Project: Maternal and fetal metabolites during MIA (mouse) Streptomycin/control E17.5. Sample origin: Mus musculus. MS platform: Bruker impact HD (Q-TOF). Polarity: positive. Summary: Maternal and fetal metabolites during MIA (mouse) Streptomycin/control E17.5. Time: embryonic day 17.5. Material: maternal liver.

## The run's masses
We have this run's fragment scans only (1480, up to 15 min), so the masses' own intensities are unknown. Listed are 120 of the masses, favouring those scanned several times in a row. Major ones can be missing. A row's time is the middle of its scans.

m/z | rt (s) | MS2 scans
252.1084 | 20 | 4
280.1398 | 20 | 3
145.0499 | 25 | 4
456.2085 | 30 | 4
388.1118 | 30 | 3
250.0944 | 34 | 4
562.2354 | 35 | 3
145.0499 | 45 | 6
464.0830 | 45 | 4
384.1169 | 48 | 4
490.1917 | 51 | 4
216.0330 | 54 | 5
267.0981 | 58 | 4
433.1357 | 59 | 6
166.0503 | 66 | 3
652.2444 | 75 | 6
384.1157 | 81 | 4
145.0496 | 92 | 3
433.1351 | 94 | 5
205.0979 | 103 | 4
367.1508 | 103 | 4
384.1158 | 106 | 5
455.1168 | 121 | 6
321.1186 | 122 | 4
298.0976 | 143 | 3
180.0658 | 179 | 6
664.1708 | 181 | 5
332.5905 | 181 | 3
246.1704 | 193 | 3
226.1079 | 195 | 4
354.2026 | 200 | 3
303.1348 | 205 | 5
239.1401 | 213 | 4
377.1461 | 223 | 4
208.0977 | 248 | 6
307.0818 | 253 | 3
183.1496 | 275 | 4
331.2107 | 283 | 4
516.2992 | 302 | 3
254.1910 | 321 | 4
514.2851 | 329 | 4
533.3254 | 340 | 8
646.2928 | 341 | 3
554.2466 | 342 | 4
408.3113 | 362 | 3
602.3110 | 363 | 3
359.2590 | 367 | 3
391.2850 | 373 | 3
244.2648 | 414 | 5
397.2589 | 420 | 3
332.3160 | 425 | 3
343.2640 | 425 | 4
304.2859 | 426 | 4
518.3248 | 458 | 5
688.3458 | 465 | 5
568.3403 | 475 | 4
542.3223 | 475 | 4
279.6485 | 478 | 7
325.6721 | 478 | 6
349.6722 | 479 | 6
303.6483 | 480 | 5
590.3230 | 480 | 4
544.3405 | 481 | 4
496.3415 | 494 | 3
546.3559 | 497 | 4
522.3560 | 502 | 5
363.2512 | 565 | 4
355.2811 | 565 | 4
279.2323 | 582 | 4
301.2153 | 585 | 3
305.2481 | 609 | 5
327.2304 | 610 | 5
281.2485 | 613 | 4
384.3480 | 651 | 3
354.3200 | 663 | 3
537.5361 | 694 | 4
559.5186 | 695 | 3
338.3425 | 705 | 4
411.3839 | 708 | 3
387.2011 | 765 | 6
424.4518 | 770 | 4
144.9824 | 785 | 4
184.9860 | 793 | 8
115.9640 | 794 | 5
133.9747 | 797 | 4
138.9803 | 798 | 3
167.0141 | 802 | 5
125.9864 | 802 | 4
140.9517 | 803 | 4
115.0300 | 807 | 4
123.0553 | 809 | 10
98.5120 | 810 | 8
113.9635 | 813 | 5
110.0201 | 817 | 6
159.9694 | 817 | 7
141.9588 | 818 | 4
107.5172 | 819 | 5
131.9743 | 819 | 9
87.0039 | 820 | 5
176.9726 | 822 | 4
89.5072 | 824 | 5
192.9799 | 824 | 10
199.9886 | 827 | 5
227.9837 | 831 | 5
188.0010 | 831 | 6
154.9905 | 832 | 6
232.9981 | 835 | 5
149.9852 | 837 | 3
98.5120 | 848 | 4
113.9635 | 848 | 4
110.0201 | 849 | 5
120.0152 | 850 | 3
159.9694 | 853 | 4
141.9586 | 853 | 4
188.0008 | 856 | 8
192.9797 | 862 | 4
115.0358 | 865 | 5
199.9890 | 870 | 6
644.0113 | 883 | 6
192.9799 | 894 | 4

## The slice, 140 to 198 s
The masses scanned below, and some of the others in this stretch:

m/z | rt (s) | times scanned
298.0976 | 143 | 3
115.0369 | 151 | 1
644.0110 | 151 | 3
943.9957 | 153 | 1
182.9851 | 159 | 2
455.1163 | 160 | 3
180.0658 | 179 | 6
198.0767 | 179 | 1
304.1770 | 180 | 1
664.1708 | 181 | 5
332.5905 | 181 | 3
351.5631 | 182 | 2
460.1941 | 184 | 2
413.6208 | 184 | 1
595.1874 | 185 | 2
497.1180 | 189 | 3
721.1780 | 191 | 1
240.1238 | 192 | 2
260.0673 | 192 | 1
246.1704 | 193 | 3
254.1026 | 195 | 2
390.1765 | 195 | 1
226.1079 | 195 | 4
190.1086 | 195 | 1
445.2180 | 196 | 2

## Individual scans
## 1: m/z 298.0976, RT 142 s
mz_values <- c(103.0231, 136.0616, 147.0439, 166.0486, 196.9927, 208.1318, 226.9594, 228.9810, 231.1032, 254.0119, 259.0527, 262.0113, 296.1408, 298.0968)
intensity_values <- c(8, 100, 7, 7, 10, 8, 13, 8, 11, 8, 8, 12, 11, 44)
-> Tentatively 5'-methylthioadenosine, CSCC1OC(n2cnc3c(N)ncnc32)C(O)C1O or a related isomer (C11H15N5O3S, [M+H]+). This scan alone may not settle the call.
Peak formulas, by exact mass:
298.0968 C11H16N5O3S+ precursor
136.0616 C5H6N5+ (loss of C6H10O3S)
Structure candidates for C11H15N5O3S [M+H]+, most likely first:
0.31 5'-methylthioadenosine, CSCC1OC(n2cnc3c(N)ncnc32)C(O)C1O
0.08 CSC1C(O)C(CO)OC1n1cnc2c(N)ncnc21
0.03 CC1(n2cnc3c(N)ncnc32)OC(CO)C(O)C1S
0.58 none of these

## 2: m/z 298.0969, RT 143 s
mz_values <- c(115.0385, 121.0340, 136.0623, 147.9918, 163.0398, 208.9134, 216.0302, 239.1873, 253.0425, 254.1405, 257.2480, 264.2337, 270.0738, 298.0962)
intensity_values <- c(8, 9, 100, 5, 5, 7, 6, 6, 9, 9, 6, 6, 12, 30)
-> Tentatively 5'-methylthioadenosine, CSCC1OC(n2cnc3c(N)ncnc32)C(O)C1O or a related isomer (C11H15N5O3S, [M+H]+).
Peak formulas, by exact mass:
298.0962 C11H16N5O3S+ precursor
136.0623 C5H6N5+ (loss of C6H10O3S)
115.0385 C5H7O3+ (loss of C6H9N5S)
Structure candidates for C11H15N5O3S [M+H]+, most likely first:
0.39 5'-methylthioadenosine, CSCC1OC(n2cnc3c(N)ncnc32)C(O)C1O
0.05 CSC1C(O)C(CO)OC1n1cnc2c(N)ncnc21
0.05 CC1(n2cnc3c(N)ncnc32)OC(CO)C(O)C1S
0.51 none of these

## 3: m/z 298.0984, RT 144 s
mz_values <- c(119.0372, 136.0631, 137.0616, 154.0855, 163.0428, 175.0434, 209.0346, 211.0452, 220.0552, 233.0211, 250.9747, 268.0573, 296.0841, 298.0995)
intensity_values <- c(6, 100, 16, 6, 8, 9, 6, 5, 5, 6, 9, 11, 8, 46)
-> Tentatively 5'-methylthioadenosine, CSCC1OC(n2cnc3c(N)ncnc32)C(O)C1O or a related isomer (C11H15N5O3S, [M+H]+).
Peak formulas, by exact mass:
298.0995 C11H16N5O3S+ precursor
220.0552 C10H10N3OS+ (loss of CH6N2O2)
175.0434 C7H11O3S+ (loss of C4H5N5)
163.0428 C6H11O3S+ (loss of C5H5N5)
Structure candidates for C11H15N5O3S [M+H]+, most likely first:
0.39 5'-methylthioadenosine, CSCC1OC(n2cnc3c(N)ncnc32)C(O)C1O
0.10 CSC1C(O)C(CO)OC1n1cnc2c(N)ncnc21
0.04 CC1(n2cnc3c(N)ncnc32)OC(CO)C(O)C1S
0.47 none of these

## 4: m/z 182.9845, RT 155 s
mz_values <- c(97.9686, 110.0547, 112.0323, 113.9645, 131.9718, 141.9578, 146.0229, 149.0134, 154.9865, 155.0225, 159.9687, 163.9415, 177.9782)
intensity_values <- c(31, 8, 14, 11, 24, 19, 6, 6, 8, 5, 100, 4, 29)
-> Likely inorganic or metal-containing ion.

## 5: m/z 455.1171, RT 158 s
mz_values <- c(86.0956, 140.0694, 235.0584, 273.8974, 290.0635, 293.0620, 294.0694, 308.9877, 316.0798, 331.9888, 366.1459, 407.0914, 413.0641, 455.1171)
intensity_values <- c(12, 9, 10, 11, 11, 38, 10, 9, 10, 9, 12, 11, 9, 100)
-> Neutral losses: C6H10O5 to 293.0620. Fragments with one fitting formula: 86.0956 C5H12N+. No formula scored well. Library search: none.

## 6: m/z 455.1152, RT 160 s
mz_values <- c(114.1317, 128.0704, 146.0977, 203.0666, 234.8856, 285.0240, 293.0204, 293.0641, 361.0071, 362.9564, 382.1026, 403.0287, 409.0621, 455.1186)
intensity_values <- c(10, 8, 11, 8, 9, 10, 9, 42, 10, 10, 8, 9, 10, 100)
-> Tentative composition C18H24NaO12+. This scan alone may not settle the call.

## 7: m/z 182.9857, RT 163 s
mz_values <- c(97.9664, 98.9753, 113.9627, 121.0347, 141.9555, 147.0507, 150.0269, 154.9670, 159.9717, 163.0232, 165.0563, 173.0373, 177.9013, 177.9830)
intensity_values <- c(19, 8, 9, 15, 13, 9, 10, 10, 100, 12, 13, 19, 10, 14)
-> Likely inorganic or metal-containing ion. This scan alone may not settle the call.

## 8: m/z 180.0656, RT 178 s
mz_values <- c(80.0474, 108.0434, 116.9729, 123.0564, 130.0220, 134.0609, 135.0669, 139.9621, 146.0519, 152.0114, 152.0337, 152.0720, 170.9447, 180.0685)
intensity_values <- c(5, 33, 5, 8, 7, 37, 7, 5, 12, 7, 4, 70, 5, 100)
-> Neutral losses: CO to 152.0720, CH2O2 to 134.0609. Ranked ion formulas (unconfirmed): C9H10NO3+, score 0.96. Top candidate: [M+H]+ of C9H9NO3. If C9H10NO3+: fragments: 152.0720 C8H10NO2+, 152.0337 C7H6NO3+, 134.0609 C8H8NO+, 108.0434 C6H6NO+. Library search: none.

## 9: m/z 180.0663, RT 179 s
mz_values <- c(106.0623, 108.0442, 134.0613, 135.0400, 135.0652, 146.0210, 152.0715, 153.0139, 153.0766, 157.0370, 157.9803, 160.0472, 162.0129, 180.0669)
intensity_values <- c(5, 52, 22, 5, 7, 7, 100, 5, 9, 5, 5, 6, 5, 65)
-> Ion formula C9H10NO3+; adduct and structure open. This scan alone may not settle the call.
Peak formulas, by exact mass:
180.0669 C9H10NO3+ precursor
152.0715 C8H10NO2+ (loss of CO)
134.0613 C8H8NO+ (loss of CH2O2)
108.0442 C6H6NO+ (loss of C3H4O2)

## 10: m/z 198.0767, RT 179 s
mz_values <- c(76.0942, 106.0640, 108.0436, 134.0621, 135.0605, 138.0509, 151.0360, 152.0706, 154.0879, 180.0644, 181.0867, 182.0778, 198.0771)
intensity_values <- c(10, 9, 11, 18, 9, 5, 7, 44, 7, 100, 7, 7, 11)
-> Ion formula C9H12NO4+; adduct and structure open. Another ion of the same compound would help confirm this.

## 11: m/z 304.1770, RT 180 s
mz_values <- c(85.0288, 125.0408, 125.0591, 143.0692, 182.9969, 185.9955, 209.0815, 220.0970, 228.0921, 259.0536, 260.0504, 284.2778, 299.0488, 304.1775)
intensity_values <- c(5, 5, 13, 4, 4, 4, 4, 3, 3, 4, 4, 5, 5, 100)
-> Ion formula C14H26NO6+; adduct and structure open. This scan alone may not settle the call.

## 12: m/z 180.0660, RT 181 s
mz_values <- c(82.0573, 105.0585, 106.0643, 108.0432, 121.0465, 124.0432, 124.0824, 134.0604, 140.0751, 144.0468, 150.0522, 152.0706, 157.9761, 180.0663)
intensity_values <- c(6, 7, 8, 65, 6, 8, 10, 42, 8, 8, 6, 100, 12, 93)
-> Ion formula C9H10NO3+; adduct and structure open. This scan alone may not settle the call.
Peak formulas, by exact mass:
180.0663 C9H10NO3+ precursor
152.0706 C8H10NO2+ (loss of CO)
134.0604 C8H8NO+ (loss of CH2O2)
106.0643 C7H8N+ (loss of C2H2O3)

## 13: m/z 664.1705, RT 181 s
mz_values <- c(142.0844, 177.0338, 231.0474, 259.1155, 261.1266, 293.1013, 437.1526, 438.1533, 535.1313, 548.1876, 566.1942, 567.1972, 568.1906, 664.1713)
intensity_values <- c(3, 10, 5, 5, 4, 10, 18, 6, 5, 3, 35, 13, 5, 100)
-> Neutral losses: H3PO4 to 566.1942, C5H7NO3 to 535.1313. No formula scored well. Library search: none.

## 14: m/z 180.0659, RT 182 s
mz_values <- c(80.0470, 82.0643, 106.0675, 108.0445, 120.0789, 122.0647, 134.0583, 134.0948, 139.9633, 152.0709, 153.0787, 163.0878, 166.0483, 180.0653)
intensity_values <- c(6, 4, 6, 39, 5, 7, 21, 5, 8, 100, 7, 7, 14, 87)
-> Ion formula C9H10NO3+; adduct and structure open. This scan alone may not settle the call.
Peak formulas, by exact mass:
180.0653 C9H10NO3+ precursor
152.0709 C8H10NO2+ (loss of CO)
108.0445 C6H6NO+ (loss of C3H4O2)

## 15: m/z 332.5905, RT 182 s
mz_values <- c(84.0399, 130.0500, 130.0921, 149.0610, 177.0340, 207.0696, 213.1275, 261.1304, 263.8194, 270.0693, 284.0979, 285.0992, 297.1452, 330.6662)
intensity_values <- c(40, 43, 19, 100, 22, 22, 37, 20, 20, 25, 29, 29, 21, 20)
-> Fragments with one fitting formula: 130.0500 C5H8NO3+. No formula scored well. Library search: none.

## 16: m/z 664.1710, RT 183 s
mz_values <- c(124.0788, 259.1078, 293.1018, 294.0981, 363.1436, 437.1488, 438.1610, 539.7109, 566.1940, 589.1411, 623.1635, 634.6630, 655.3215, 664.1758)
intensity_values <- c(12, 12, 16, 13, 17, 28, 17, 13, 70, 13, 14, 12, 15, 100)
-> Neutral losses: C2H5NO2 to 589.1411, H3PO4 to 566.1940. No formula scored well. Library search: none.

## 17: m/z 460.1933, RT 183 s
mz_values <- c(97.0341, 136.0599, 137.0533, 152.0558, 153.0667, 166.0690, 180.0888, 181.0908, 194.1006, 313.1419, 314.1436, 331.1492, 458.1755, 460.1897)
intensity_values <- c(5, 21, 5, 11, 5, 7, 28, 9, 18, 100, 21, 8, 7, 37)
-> Likely 5-methyltetrahydrofolic acid, CN1c2c(nc(N)[nH]c2=O)NCC1CNc1ccc(C(=O)NC(CCC(=O)O)C(=O)O)cc1 (C20H25N7O6, [M+H]+).
Peak formulas, by exact mass:
460.1897 C20H26N7O6+ precursor
180.0888 C7H10N5O+ (piece *C1CNc2nc(N)[nH]c(=O)c2N1C)
153.0667 C7H9N2O2+
136.0599 C4H10NO4+
Structure candidates for C20H25N7O6 [M+H]+, most likely first:
0.88 5-methyltetrahydrofolic acid, CN1c2c(nc(N)[nH]c2=O)NCC1CNc1ccc(C(=O)NC(CCC(=O)O)C(=O)O)cc1
0.12 none of these

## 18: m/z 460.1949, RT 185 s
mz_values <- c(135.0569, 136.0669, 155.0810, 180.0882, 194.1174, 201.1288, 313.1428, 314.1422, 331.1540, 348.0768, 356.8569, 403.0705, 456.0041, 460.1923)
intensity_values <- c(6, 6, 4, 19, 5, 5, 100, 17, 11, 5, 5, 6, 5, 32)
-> [M+H]+ of C20H25N7O6; best candidate, uncertain: 5-methyltetrahydrofolic acid, CN1c2c(nc(N)[nH]c2=O)NCC1CNc1ccc(C(=O)NC(CCC(=O)O)C(=O)O)cc1. Class: Carboxylic acids and derivatives.
Peak formulas, by exact mass:
460.1923 C20H26N7O6+ precursor
314.1422 C19H16N5+
201.1288 C14H17O+
194.1174 C11H16NO2+
155.0810 C7H11N2O2+
135.0569 C7H7N2O+
Structure candidates for C20H25N7O6 [M+H]+, most likely first:
0.58 5-methyltetrahydrofolic acid, CN1c2c(nc(N)[nH]c2=O)NCC1CNc1ccc(C(=O)NC(CCC(=O)O)C(=O)O)cc1
0.10 Nc1nc2c(c(=O)[nH]1)NC(CCNc1ccc(C(=O)NC(CCC(=O)O)C(=O)O)cc1)CN2
0.32 none of these

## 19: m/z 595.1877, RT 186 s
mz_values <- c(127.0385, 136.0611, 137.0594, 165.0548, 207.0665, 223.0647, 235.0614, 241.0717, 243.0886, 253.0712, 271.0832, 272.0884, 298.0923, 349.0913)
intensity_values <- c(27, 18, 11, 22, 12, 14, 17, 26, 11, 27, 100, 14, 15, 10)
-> Tentative composition C24H35O17+.
Peak formulas, by exact mass:
271.0832 C12H15O7+
253.0712 C12H13O6+
243.0886 C11H15O6+
241.0717 C11H13O6+
235.0614 C12H11O5+
207.0665 C11H11O4+
165.0548 C9H9O3+
137.0594 C8H9O2+
127.0385 C6H7O3+

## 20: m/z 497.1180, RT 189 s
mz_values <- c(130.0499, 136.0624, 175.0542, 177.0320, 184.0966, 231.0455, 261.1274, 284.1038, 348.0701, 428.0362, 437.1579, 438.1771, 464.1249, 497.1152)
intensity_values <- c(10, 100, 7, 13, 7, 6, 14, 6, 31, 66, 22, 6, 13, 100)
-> Tentative composition C18H22N6O9P+. This scan alone may not settle the call.
Peak formulas, by exact mass:
497.1152 C18H22N6O9P+ precursor
136.0624 C5H6N5+
130.0499 C5H8NO3+
Structure candidates for C18H21N6O9P [M+H]+, most likely first:
0.27 2-Amino-3-hydroxy-4-methylbenzoyl-AMP, Cc1ccc(C(=O)OP(=O)(O)OCC2OC(n3cnc4c(N)ncnc43)C(O)C2O)c(N)c1O
0.03 Cc1ncc(COP(=O)(O)OC2C(CO)OC(n3cnc4c(N)ncnc43)C2O)c(C=O)c1O
0.70 none of these

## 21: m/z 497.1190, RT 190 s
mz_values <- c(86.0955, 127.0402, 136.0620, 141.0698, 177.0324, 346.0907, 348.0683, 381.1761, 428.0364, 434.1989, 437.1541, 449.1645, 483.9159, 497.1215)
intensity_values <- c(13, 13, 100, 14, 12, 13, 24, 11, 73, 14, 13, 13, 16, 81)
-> Tentative composition C18H22N6O9P+.

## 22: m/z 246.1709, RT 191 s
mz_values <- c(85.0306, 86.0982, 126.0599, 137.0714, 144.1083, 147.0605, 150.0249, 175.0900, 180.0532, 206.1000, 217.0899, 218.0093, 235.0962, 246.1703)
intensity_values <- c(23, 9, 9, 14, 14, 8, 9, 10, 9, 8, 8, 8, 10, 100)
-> Tentative composition C12H24NO4+. This scan alone may not settle the call.

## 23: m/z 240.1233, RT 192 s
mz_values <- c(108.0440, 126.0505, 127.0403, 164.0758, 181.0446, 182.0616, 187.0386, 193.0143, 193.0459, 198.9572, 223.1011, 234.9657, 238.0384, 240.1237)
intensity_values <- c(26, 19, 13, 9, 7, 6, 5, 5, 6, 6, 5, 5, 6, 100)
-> Tentative composition C12H18NO4+.

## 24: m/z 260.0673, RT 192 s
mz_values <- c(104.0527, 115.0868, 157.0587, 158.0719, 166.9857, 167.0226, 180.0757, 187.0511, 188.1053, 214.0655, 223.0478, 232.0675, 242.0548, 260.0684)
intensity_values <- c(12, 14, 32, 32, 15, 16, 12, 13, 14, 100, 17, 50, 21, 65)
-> Tentative composition C12H10N3O4+.

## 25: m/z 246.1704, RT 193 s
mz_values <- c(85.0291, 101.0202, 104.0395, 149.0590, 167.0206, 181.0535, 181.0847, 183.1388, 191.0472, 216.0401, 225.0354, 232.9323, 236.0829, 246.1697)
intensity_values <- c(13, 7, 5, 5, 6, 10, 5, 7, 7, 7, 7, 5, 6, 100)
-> Tentative composition C12H24NO4+.

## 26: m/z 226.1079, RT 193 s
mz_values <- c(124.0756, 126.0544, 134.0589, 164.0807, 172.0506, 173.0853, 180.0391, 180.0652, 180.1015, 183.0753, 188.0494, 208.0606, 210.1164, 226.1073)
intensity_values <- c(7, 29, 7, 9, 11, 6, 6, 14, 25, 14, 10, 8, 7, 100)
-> Tentative composition C11H16NO4+.

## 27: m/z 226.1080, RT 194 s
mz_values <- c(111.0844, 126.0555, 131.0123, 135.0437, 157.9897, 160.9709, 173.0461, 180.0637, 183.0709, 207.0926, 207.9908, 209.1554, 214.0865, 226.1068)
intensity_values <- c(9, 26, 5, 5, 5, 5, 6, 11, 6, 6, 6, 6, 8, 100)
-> Tentative composition C11H16NO4+.

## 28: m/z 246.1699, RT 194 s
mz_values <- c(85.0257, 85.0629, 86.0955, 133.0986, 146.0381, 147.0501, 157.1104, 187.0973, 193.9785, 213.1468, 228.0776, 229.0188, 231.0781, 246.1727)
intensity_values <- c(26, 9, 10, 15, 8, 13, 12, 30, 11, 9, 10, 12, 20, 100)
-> Tentative composition C12H24NO4+.

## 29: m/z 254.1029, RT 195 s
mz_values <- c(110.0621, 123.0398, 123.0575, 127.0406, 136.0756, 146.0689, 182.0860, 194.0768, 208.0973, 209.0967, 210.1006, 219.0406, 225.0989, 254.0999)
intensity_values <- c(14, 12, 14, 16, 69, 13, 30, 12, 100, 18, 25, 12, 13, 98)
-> Neutral losses: CH2O2 to 208.0973. No formula scored well. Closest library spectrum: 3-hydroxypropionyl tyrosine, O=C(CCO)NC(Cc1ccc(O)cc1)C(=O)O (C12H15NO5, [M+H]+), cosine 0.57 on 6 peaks; too weak to name it.

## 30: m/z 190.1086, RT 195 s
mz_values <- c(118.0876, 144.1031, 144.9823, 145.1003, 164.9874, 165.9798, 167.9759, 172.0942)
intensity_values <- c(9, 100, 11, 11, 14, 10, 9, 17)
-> Tentative composition C8H16NO4+. Another ion of the same compound would help confirm this.
Peak formulas, by exact mass:
144.1031 C7H14NO2+ (loss of CH2O2)
118.0876 C5H12NO2+ (loss of C3H4O2)

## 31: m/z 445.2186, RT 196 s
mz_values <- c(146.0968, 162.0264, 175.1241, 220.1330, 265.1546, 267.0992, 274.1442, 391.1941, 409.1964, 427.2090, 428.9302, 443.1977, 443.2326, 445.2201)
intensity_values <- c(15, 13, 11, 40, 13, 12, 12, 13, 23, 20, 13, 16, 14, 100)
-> Neutral losses: H2O to 427.2090, 2 H2O to 409.1964, C6H12O6 to 265.1546. Fragments with one fitting formula: 146.0968 C10H12N+. No formula scored well. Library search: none.

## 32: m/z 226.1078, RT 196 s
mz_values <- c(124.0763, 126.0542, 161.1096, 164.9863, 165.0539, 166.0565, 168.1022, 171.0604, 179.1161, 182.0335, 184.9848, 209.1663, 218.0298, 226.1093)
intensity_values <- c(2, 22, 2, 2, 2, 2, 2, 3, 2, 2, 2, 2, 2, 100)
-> Tentative composition C11H16NO4+.
Peak formulas, by exact mass:
226.1093 C11H16NO4+ precursor
168.1022 C9H14NO2+ (loss of C2H2O2)
165.0539 C9H9O3+ (loss of C2H7NO)
126.0542 C6H8NO2+ (loss of C5H8O2)
124.0763 C7H10NO+ (loss of C4H6O3)

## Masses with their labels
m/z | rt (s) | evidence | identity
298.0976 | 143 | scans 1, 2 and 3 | tentatively 5'-methylthioadenosine or an isomer, C11H15N5O3S [M+H]+
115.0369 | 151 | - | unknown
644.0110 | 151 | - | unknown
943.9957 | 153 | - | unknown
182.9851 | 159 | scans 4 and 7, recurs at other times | probably an inorganic or metal-containing ion (perhaps background, or a peak's tail)
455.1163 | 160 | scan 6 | tentatively C18H24NaO12+
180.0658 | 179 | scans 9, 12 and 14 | probably C9H10NO3+
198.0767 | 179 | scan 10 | probably C9H12NO4+
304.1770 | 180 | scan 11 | probably C14H26NO6+
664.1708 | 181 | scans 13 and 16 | unknown
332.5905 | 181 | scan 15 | unknown
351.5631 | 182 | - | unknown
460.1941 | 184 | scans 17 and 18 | likely 5-methyltetrahydrofolic acid, C20H25N7O6 [M+H]+
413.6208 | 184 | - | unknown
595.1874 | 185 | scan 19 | tentatively C24H35O17+
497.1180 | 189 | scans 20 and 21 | tentatively C18H22N6O9P+
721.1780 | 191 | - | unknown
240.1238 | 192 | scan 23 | tentatively C12H18NO4+
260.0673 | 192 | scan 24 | tentatively C12H10N3O4+
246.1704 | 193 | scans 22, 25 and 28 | tentatively C12H24NO4+
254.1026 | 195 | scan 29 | unknown
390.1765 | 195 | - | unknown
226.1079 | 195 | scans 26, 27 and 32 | tentatively C11H16NO4+
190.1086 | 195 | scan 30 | tentatively C8H16NO4+
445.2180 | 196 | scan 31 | unknown